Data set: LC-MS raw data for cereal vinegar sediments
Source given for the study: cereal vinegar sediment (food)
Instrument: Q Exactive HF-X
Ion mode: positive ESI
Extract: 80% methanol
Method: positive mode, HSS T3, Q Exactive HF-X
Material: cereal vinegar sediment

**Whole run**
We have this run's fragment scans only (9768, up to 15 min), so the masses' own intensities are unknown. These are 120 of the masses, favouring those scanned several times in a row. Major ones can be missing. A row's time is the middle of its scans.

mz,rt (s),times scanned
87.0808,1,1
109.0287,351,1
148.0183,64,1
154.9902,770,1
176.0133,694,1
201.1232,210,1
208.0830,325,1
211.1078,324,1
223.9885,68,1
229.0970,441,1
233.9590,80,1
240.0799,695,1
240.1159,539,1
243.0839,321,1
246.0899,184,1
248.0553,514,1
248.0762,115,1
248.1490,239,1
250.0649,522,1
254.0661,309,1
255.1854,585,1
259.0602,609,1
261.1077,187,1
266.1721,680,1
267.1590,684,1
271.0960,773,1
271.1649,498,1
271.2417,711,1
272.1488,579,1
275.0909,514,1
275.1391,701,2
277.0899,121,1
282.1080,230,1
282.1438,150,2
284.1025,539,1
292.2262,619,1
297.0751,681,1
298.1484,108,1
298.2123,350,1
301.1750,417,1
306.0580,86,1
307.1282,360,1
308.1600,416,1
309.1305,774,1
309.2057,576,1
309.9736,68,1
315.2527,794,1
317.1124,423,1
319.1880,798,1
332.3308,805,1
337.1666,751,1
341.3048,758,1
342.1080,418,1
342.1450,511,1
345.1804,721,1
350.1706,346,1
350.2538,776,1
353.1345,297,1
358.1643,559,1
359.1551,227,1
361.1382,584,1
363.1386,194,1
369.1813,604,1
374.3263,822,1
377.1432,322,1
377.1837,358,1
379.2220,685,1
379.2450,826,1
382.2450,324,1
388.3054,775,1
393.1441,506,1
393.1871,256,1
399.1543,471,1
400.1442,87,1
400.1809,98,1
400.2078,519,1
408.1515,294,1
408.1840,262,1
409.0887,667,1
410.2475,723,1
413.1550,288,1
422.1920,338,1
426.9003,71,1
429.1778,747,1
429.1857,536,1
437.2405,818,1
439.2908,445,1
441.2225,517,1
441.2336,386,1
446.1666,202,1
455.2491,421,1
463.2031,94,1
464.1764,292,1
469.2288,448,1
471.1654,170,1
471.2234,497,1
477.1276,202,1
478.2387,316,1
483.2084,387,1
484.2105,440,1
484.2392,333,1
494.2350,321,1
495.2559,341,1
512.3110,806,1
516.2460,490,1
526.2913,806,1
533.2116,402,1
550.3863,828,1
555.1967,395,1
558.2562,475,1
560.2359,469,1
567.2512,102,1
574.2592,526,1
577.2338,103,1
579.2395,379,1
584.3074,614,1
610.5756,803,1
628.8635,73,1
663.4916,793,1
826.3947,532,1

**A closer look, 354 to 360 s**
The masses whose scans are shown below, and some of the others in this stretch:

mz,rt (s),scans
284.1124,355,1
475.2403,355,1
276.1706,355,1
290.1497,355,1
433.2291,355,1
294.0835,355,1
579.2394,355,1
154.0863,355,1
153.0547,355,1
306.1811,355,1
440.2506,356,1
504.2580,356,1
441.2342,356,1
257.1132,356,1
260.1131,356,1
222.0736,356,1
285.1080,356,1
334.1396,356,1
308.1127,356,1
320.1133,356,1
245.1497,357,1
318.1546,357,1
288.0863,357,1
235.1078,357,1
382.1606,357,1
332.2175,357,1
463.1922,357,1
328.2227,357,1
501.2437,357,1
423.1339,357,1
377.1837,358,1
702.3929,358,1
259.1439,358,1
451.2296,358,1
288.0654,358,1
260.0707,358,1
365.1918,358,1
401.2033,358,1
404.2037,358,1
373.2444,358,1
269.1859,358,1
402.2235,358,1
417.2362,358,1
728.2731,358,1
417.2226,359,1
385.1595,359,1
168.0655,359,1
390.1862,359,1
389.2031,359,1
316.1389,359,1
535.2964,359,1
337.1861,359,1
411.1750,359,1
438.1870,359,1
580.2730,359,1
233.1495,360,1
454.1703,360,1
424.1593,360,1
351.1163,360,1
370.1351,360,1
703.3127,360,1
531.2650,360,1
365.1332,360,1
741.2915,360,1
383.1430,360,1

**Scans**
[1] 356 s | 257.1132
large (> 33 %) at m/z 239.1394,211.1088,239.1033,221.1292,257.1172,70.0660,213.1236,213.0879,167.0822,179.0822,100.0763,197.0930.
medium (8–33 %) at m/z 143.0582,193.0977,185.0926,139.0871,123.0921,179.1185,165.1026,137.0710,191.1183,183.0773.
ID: Ion formula probably C11H17N2O5+. May be an in-source fragment. (p = 0.82).
Fragment ions:
257.1172 = precursor
239.1033 = C11H15N2O4+ (loss of H2O)
213.1236 = C10H17N2O3+ (loss of CO2)
213.0879 = C9H13N2O4+ (loss of C2H4O)
211.1088 = C10H15N2O3+ (loss of CH2O2)
197.0930 = C9H13N2O3+ (loss of C2H4O2)
193.0977 = C10H13N2O2+ (loss of CH2O2 + H2O)
185.0926 = C8H13N2O3+ (loss of C3H4O2)
183.0773 = C8H11N2O3+ (loss of C3H6O2)
179.1185 = C10H15N2O+ (loss of CH2O4)
179.0822 = C9H11N2O2+ (loss of C2H6O3)
167.0822 = C8H11N2O2+ (loss of C3H6O3)
165.1026 = C9H13N2O+ (loss of C2H4O4)
139.0871 = C7H11N2O+ (loss of C4H6O4)
137.0710 = C7H9N2O+ (loss of C4H8O4)
123.0921 = C7H11N2+ (loss of C4H6O5)
100.0763 = C5H10NO+ (loss of C6H7NO4)
70.0660 = C4H8N+ (loss of C7H9NO5)

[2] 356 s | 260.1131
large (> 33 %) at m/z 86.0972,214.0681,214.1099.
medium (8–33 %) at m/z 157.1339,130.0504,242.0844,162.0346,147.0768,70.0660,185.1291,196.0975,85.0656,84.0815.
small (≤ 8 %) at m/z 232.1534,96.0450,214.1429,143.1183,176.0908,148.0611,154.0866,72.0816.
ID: Ion C11H18NO6+, likely [M+H]+ of C11H17NO6; structure open.

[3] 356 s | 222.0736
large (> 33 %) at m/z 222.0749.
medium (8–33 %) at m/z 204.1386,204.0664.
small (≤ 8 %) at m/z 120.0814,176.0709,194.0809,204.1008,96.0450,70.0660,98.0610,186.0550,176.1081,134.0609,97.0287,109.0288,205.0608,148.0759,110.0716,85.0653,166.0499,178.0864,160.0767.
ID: Composition C9H13NNaO4+; not identified further. This ion alone may not settle the call.

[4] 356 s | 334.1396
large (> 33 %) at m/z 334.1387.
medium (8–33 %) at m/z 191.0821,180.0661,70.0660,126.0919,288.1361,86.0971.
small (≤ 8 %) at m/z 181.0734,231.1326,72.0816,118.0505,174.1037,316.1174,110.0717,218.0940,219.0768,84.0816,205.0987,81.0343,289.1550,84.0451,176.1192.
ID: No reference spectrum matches. Formula: undetermined. Losses from the precursor: CH2O2 to 288.1361, C5H7NO3 to 205.0987. Small ions: 174.1037 C10H12N3+, 126.0919 C7H12NO+, 118.0505 C4H8NO3+, 110.0717 C5H8N3+, 86.0971 C5H12N+, 84.0816 C5H10N+, 84.0451 C4H6NO+, 81.0343 C5H5O+, 72.0816 C4H10N+. Possible markers: 110.0717 (histidine immonium), 86.0971 (leucine or isoleucine immonium).

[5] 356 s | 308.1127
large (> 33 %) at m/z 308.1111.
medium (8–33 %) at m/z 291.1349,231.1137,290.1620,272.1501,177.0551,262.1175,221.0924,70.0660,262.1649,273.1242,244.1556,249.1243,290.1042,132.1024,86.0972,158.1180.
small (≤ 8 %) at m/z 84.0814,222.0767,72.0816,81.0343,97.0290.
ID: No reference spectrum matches. Formula: undetermined. Losses from the precursor: H2O to 290.1042. Small ions: 158.1180 C8H16NO2+, 132.1024 C6H14NO2+, 97.0290 C5H5O2+, 86.0972 C5H12N+, 84.0814 C5H10N+, 81.0343 C5H5O+. Possible markers: 86.0972 (leucine or isoleucine immonium), 84.0814 (lysine or pipecolate immonium).

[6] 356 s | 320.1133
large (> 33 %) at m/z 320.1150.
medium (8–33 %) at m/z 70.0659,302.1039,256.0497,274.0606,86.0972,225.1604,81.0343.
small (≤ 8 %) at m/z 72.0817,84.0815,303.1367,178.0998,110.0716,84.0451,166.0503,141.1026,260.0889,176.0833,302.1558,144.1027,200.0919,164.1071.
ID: Ion formula probably C16H18NO6+. (p = 0.52).
Fragment ions:
320.1150 = precursor
302.1039 = C16H16NO5+ (loss of H2O)
200.0919 = C9H14NO4+ (loss of C7H4O2)
178.0998 = C11H14O2+•
176.0833 = C11H12O2+•
166.0503 = C8H8NO3+ (loss of C8H10O3)
164.1071 = C10H14NO+ (loss of C6H4O5)
86.0972 = C5H12N+
84.0815 = C5H10N+
84.0451 = C4H6NO+
81.0343 = C5H5O+
72.0817 = C4H10N+
70.0659 = C4H8N+

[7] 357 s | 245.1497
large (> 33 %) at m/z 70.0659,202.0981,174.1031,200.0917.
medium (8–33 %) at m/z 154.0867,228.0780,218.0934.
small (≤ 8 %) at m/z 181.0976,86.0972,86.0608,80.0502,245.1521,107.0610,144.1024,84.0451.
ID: Ion formula probably C11H21N2O4+. (p = 0.86). Likely class: Carboxylic acids and derivatives.
Fragment ions:
245.1521 = precursor
200.0917 = C9H14NO4+ (loss of C2H7N)
181.0976 = C9H13N2O2+
154.0867 = C8H12NO2+ (loss of C3H9NO2)
144.1024 = C7H14NO2+ (loss of C4H7NO2)
107.0610 = C6H7N2+
86.0972 = C5H12N+ (loss of C6H9NO4)
86.0608 = C4H8NO+ (loss of C7H13NO3)
84.0451 = C4H6NO+ (loss of C7H15NO3)
80.0502 = C5H6N+ (loss of C6H15NO4)
70.0659 = C4H8N+ (loss of C7H13NO4)

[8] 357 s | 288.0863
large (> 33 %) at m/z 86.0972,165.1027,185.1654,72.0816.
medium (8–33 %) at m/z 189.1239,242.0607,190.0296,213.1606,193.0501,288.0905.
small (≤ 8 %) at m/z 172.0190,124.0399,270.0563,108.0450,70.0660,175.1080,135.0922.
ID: Ion formula probably C15H14NO5+. This ion alone may not settle the call. Some main peaks are unassigned, so the spectrum may be mixed.

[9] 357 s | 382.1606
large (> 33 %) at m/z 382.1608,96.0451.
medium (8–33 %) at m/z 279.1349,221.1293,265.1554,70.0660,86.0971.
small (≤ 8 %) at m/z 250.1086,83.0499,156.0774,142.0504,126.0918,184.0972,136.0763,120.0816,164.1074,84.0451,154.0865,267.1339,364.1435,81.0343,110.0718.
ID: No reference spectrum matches. Tentative formulas, best first: C17H24N3O7+, score 0.86. The first would be C17H23N3O7 as [M+H]+. Under C17H24N3O7+: assigned product ions: 279.1349 C14H19N2O4+, 265.1554 C14H21N2O3+, 250.1086 C13H16NO4+, 221.1293 C12H17N2O2+, 184.0972 C9H14NO3+, 164.1074 C10H14NO+, 156.0774 C6H10N3O2+, 154.0865 C8H12NO2+, 142.0504 C6H8NO3+, 136.0763 C8H10NO+, 126.0918 C7H12NO+, 120.0816 C8H10N+, 110.0718 C5H8N3+, 96.0451 C5H6NO+, 86.0971 C5H12N+, 84.0451 C4H6NO+, 83.0499 C5H7O+, 81.0343 C5H5O+, 70.0660 C4H8N+.

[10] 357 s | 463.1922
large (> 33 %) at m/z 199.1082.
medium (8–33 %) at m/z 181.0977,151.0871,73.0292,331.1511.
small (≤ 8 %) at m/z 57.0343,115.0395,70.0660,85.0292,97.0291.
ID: Ion formula probably C19H31N2O11+. (p = 0.72).
Fragment ions:
331.1511 = C14H23N2O7+ (loss of C5H8O4)
199.1082 = C9H15N2O3+
181.0977 = C9H13N2O2+
151.0871 = C8H11N2O+
115.0395 = C5H7O3+
97.0291 = C5H5O2+
85.0292 = C4H5O2+
73.0292 = C3H5O2+
70.0660 = C4H8N+
57.0343 = C3H5O+

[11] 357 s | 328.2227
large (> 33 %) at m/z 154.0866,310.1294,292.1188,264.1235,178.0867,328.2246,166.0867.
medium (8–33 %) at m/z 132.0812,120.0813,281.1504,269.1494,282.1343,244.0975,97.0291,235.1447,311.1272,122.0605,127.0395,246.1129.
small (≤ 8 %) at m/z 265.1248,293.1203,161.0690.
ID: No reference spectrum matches. Formula: undetermined. Losses from the precursor: C3H9N to 269.1494. Small ions: 154.0866 C8H12NO2+, 127.0395 C6H7O3+, 122.0605 C7H8NO+, 120.0813 C8H10N+, 97.0291 C5H5O2+. Possible markers: 120.0813 (phenylalanine immonium).

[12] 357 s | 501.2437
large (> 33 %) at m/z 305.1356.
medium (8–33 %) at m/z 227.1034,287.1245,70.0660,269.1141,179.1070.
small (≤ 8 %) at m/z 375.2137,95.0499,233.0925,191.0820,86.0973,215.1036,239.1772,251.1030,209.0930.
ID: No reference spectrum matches. Tentative formulas, best first: C23H37N2O10+, score 0.63. Under C23H37N2O10+: assigned ions: 375.2137 C17H31N2O7+, 305.1356 C12H21N2O7+, 287.1245 C12H19N2O6+, 269.1141 C12H17N2O5+, 251.1030 C12H15N2O4+, 239.1772 C13H23N2O2+, 233.0925 C12H13N2O3+, 227.1034 C10H15N2O4+, 215.1036 C9H15N2O4+, 209.0930 C10H13N2O3+, 191.0820 C10H11N2O2+, 179.1070 C11H15O2+, 95.0499 C6H7O+, 86.0973 C5H12N+, 70.0660 C4H8N+.

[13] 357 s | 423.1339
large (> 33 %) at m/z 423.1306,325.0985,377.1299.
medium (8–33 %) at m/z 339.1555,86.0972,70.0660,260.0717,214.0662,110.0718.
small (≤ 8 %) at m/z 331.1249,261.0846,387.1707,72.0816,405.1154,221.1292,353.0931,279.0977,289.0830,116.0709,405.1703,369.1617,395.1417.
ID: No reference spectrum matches. Tentative formulas, best first: C18H23N4O6S+, score 0.12. Losses from the precursor: CH2O2 to 377.1299. Small ions: 116.0709 C5H10NO2+, 110.0718 C5H8N3+, 86.0972 C5H12N+, 72.0816 C4H10N+, 70.0660 C4H8N+. Possible markers: 110.0718 (histidine immonium), 86.0972 (leucine or isoleucine immonium), 70.0660 (proline immonium).

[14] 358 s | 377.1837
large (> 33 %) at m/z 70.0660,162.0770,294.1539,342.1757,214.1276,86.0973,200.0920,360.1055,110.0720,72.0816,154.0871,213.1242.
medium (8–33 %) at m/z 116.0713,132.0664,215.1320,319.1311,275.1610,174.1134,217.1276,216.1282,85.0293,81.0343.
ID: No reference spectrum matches. Formula: undetermined. Small ions: 174.1134 C8H16NO3+, 162.0770 C6H12NO4+, 154.0871 C8H12NO2+, 132.0664 C5H10NO3+, 116.0713 C5H10NO2+, 110.0720 C5H8N3+, 86.0973 C5H12N+, 85.0293 C4H5O2+, 81.0343 C5H5O+, 72.0816 C4H10N+. Possible markers: 110.0720 (histidine immonium), 86.0973 (leucine or isoleucine immonium).

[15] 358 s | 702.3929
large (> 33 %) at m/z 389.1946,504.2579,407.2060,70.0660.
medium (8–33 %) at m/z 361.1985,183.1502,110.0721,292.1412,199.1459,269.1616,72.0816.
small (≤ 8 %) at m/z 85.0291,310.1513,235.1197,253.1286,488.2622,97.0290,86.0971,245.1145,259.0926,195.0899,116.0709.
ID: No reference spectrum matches. Formula: undetermined. Small ions: 116.0709 C5H10NO2+, 110.0721 C5H8N3+, 97.0290 C5H5O2+, 86.0971 C5H12N+, 85.0291 C4H5O2+, 72.0816 C4H10N+.

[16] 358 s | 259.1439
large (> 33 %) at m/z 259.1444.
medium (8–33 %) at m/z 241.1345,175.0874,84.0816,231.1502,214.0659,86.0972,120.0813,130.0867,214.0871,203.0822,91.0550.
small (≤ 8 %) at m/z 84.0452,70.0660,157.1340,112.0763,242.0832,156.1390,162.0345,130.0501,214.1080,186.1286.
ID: Ion formula probably C15H19N2O2+. (p = 0.81).
Fragment ions:
259.1444 = precursor
241.1345 = C15H17N2O+ (loss of H2O)
231.1502 = C14H19N2O+ (loss of CO)
214.0871 = C13H12NO2+ (loss of C2H7N)
203.0822 = C11H11N2O2+ (loss of C4H8)
186.1286 = C13H16N+ (loss of C2H3NO2)
175.0874 = C10H11N2O+ (loss of C5H8O)
130.0867 = C6H12NO2+ (loss of C9H7N)
120.0813 = C8H10N+ (loss of C7H9NO2)
112.0763 = C6H10NO+ (loss of C9H9NO)
91.0550 = C7H7+ (loss of C8H12N2O2)
86.0972 = C5H12N+ (loss of C10H7NO2)
84.0816 = C5H10N+ (loss of C10H9NO2)
84.0452 = C4H6NO+ (loss of C11H13NO)
70.0660 = C4H8N+ (loss of C11H11NO2)

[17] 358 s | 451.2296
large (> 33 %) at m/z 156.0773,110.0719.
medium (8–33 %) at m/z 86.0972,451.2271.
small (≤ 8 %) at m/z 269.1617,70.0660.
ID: Ion formula probably C20H31N6O6+. (p = 0.83). Likely class: Polypeptides.
Fragment ions:
451.2271 = precursor
269.1617 = C12H21N4O3+ (loss of C8H10N2O3)
156.0773 = C6H10N3O2+
110.0719 = C5H8N3+
86.0972 = C5H12N+
70.0660 = C4H8N+

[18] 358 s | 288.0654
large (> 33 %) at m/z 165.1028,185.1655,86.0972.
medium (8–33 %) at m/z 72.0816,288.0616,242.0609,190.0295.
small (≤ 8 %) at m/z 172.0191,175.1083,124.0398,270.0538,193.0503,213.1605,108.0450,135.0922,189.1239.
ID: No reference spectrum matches. Formula: undetermined. Losses from the precursor: CH2O2 to 242.0609. Small ions: 165.1028 C9H13N2O+, 124.0398 C6H6NO2+, 86.0972 C5H12N+. Possible markers: 86.0972 (leucine or isoleucine immonium).

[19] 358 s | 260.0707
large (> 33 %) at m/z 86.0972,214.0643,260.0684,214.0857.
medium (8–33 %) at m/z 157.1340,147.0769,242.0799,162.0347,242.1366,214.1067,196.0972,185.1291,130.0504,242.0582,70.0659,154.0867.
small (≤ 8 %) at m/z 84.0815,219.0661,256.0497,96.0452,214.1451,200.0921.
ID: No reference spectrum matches. Formula: undetermined. Small ions: 154.0867 C8H12NO2+, 147.0769 C5H11N2O3+, 130.0504 C5H8NO3+, 96.0452 C5H6NO+, 86.0972 C5H12N+, 84.0815 C5H10N+, 70.0659 C4H8N+. Possible markers: 86.0972 (leucine or isoleucine immonium).

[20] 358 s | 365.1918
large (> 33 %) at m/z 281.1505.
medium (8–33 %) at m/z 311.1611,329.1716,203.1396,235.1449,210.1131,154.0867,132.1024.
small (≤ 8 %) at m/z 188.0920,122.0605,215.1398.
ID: Ion C15H29N2O8+, likely [M+H]+ of C15H28N2O8; structure open. (p = 0.83).
Fragment ions:
329.1716 = C15H25N2O6+ (loss of 2 H2O)
311.1611 = C15H23N2O5+ (loss of 3 H2O)
281.1505 = C14H21N2O4+
235.1449 = C13H19N2O2+
215.1398 = C10H19N2O3+ (loss of C5H10O5)
203.1396 = C9H19N2O3+ (loss of C6H10O5)
188.0920 = C8H14NO4+ (loss of C7H15NO4)
154.0867 = C8H12NO2+
132.1024 = C6H14NO2+
122.0605 = C7H8NO+

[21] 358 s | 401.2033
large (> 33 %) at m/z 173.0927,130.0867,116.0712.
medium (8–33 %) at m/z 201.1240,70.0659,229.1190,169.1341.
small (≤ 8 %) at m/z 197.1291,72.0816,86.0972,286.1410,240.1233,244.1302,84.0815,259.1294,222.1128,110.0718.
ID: Ion formula probably C17H29N4O7+. (p = 0.70).
Fragment ions:
286.1410 = C12H20N3O5+ (loss of C5H9NO2)
259.1294 = C11H19N2O5+ (loss of C6H10N2O2)
244.1302 = C10H18N3O4+ (loss of C7H11NO3)
240.1233 = C12H18NO4+ (loss of C5H11N3O3)
229.1190 = C10H17N2O4+ (loss of C7H12N2O3)
222.1128 = C12H16NO3+ (loss of C5H13N3O4)
201.1240 = C9H17N2O3+
197.1291 = C10H17N2O2+
173.0927 = C7H13N2O3+
169.1341 = C9H17N2O+
130.0867 = C6H12NO2+
116.0712 = C5H10NO2+
110.0718 = C5H8N3+
86.0972 = C5H12N+
84.0815 = C5H10N+
72.0816 = C4H10N+
70.0659 = C4H8N+

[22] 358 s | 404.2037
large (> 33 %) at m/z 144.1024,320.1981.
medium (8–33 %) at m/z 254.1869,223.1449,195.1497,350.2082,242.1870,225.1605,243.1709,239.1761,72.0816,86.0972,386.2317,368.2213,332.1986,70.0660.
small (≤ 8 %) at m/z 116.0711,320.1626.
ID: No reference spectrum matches. Formula: undetermined. Small ions: 144.1024 C7H14NO2+, 116.0711 C5H10NO2+, 86.0972 C5H12N+, 72.0816 C4H10N+.

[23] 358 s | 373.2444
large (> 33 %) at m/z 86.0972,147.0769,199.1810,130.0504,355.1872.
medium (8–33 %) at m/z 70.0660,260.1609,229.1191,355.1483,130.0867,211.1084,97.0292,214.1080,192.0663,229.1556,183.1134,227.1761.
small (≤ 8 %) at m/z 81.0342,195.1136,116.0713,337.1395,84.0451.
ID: Ion C17H33N4O5+, likely [M+H]+ of C17H32N4O5; structure open. (p = 1.00).
Fragment ions:
260.1609 = C11H22N3O4+ (loss of C6H11NO)
229.1556 = C11H21N2O3+ (loss of C6H12N2O2)
229.1191 = C10H17N2O4+ (loss of C7H16N2O)
227.1761 = C12H23N2O2+ (loss of C5H10N2O3)
214.1080 = C10H16NO4+ (loss of C7H17N3O)
211.1084 = C10H15N2O3+ (loss of C7H18N2O2)
199.1810 = C11H23N2O+ (loss of C6H10N2O4)
195.1136 = C10H15N2O2+ (loss of C7H18N2O3)
192.0663 = C10H10NO3+
183.1134 = C9H15N2O2+ (loss of C8H18N2O3)
147.0769 = C5H11N2O3+
130.0867 = C6H12NO2+
130.0504 = C5H8NO3+
116.0713 = C5H10NO2+
97.0292 = C5H5O2+
86.0972 = C5H12N+
84.0451 = C4H6NO+
81.0342 = C5H5O+
70.0660 = C4H8N+

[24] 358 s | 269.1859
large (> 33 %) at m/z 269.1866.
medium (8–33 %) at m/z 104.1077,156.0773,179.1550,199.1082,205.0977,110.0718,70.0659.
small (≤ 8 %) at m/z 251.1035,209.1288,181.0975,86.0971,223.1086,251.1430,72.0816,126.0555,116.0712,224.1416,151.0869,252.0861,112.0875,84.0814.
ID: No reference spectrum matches. Formula: undetermined. Small ions: 151.0869 C8H11N2O+, 126.0555 C6H8NO2+, 116.0712 C5H10NO2+, 104.1077 C5H14NO+, 86.0971 C5H12N+, 84.0814 C5H10N+, 72.0816 C4H10N+, 70.0659 C4H8N+. Possible markers: 104.1077 (choline), 86.0971 (leucine or isoleucine immonium), 70.0659 (proline immonium).

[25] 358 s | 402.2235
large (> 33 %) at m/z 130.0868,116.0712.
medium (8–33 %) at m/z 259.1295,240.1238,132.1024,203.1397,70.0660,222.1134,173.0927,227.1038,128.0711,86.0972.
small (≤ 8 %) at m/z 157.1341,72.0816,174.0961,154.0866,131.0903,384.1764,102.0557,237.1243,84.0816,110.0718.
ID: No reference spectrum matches. Tentative formulas, best first: C18H32N3O7+, score 0.33. Small ions: 173.0927 C7H13N2O3+, 157.1341 C8H17N2O+, 154.0866 C8H12NO2+, 132.1024 C6H14NO2+, 130.0868 C6H12NO2+, 128.0711 C6H10NO2+, 116.0712 C5H10NO2+, 102.0557 C4H8NO2+, 86.0972 C5H12N+, 72.0816 C4H10N+.

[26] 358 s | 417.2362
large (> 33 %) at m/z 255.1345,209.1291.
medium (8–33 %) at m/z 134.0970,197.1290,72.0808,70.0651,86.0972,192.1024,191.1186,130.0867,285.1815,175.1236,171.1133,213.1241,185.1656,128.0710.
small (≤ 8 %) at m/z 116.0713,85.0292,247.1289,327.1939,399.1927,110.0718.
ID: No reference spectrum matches. Formula: undetermined. Small ions: 171.1133 C8H15N2O2+, 134.0970 C9H12N+, 130.0867 C6H12NO2+, 128.0710 C6H10NO2+, 116.0713 C5H10NO2+, 110.0718 C5H8N3+, 86.0972 C5H12N+, 85.0292 C4H5O2+, 72.0808 C4H10N+, 70.0651 C4H8N+. Possible markers: 86.0972 (leucine or isoleucine immonium), 70.0651 (proline immonium).

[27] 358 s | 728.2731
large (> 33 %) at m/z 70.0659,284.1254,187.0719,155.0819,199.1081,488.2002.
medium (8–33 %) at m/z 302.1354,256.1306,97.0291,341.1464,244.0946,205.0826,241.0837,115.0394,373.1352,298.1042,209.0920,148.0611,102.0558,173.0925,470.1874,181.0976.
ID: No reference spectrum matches. Formula: undetermined. Small ions: 173.0925 C7H13N2O3+, 155.0819 C7H11N2O2+, 148.0611 C5H10NO4+, 115.0394 C5H7O3+, 102.0558 C4H8NO2+, 97.0291 C5H5O2+, 70.0659 C4H8N+. Possible markers: 70.0659 (proline immonium).

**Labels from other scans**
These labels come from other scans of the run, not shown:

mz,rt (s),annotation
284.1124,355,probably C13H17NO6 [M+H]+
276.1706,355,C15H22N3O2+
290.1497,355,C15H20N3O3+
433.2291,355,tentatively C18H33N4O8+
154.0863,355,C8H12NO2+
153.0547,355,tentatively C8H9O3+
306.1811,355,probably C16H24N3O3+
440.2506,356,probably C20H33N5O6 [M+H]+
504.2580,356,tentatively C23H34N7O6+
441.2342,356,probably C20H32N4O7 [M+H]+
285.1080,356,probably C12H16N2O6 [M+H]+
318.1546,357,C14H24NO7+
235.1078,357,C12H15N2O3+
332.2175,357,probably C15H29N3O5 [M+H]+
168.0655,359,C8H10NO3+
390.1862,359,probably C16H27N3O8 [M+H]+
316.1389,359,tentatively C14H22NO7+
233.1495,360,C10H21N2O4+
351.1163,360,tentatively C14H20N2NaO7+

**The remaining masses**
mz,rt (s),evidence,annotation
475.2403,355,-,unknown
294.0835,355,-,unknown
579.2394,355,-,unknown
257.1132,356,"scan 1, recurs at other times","tentatively C11H17N2O5+ (perhaps background, or a peak's tail)"
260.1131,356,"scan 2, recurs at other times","probably C11H17NO6 [M+H]+ (perhaps background, or a peak's tail)"
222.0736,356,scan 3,probably C9H13NNaO4+
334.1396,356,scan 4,unknown
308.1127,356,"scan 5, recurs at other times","unknown (perhaps background, or a peak's tail)"
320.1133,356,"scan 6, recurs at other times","tentatively C16H18NO6+ (perhaps background, or a peak's tail)"
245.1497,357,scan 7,tentatively C11H21N2O4+
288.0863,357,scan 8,tentatively C15H14NO5+ (the spectrum may be mixed)
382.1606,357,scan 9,unknown
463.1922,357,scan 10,tentatively C19H31N2O11+
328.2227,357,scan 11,unknown
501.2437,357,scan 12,unknown
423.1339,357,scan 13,unknown
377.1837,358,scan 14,unknown
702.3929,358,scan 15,unknown
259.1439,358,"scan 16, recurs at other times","tentatively C15H19N2O2+ (perhaps background, or a peak's tail)"
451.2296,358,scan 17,tentatively C20H31N6O6+
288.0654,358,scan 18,unknown
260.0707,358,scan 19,unknown
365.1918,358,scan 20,probably C15H28N2O8 [M+H]+
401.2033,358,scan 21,tentatively C17H29N4O7+
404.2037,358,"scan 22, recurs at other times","unknown (perhaps background, or a peak's tail)"
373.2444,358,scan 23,probably C17H32N4O5 [M+H]+
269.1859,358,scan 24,unknown
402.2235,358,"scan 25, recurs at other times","unknown (perhaps background, or a peak's tail)"
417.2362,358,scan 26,unknown
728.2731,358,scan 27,unknown
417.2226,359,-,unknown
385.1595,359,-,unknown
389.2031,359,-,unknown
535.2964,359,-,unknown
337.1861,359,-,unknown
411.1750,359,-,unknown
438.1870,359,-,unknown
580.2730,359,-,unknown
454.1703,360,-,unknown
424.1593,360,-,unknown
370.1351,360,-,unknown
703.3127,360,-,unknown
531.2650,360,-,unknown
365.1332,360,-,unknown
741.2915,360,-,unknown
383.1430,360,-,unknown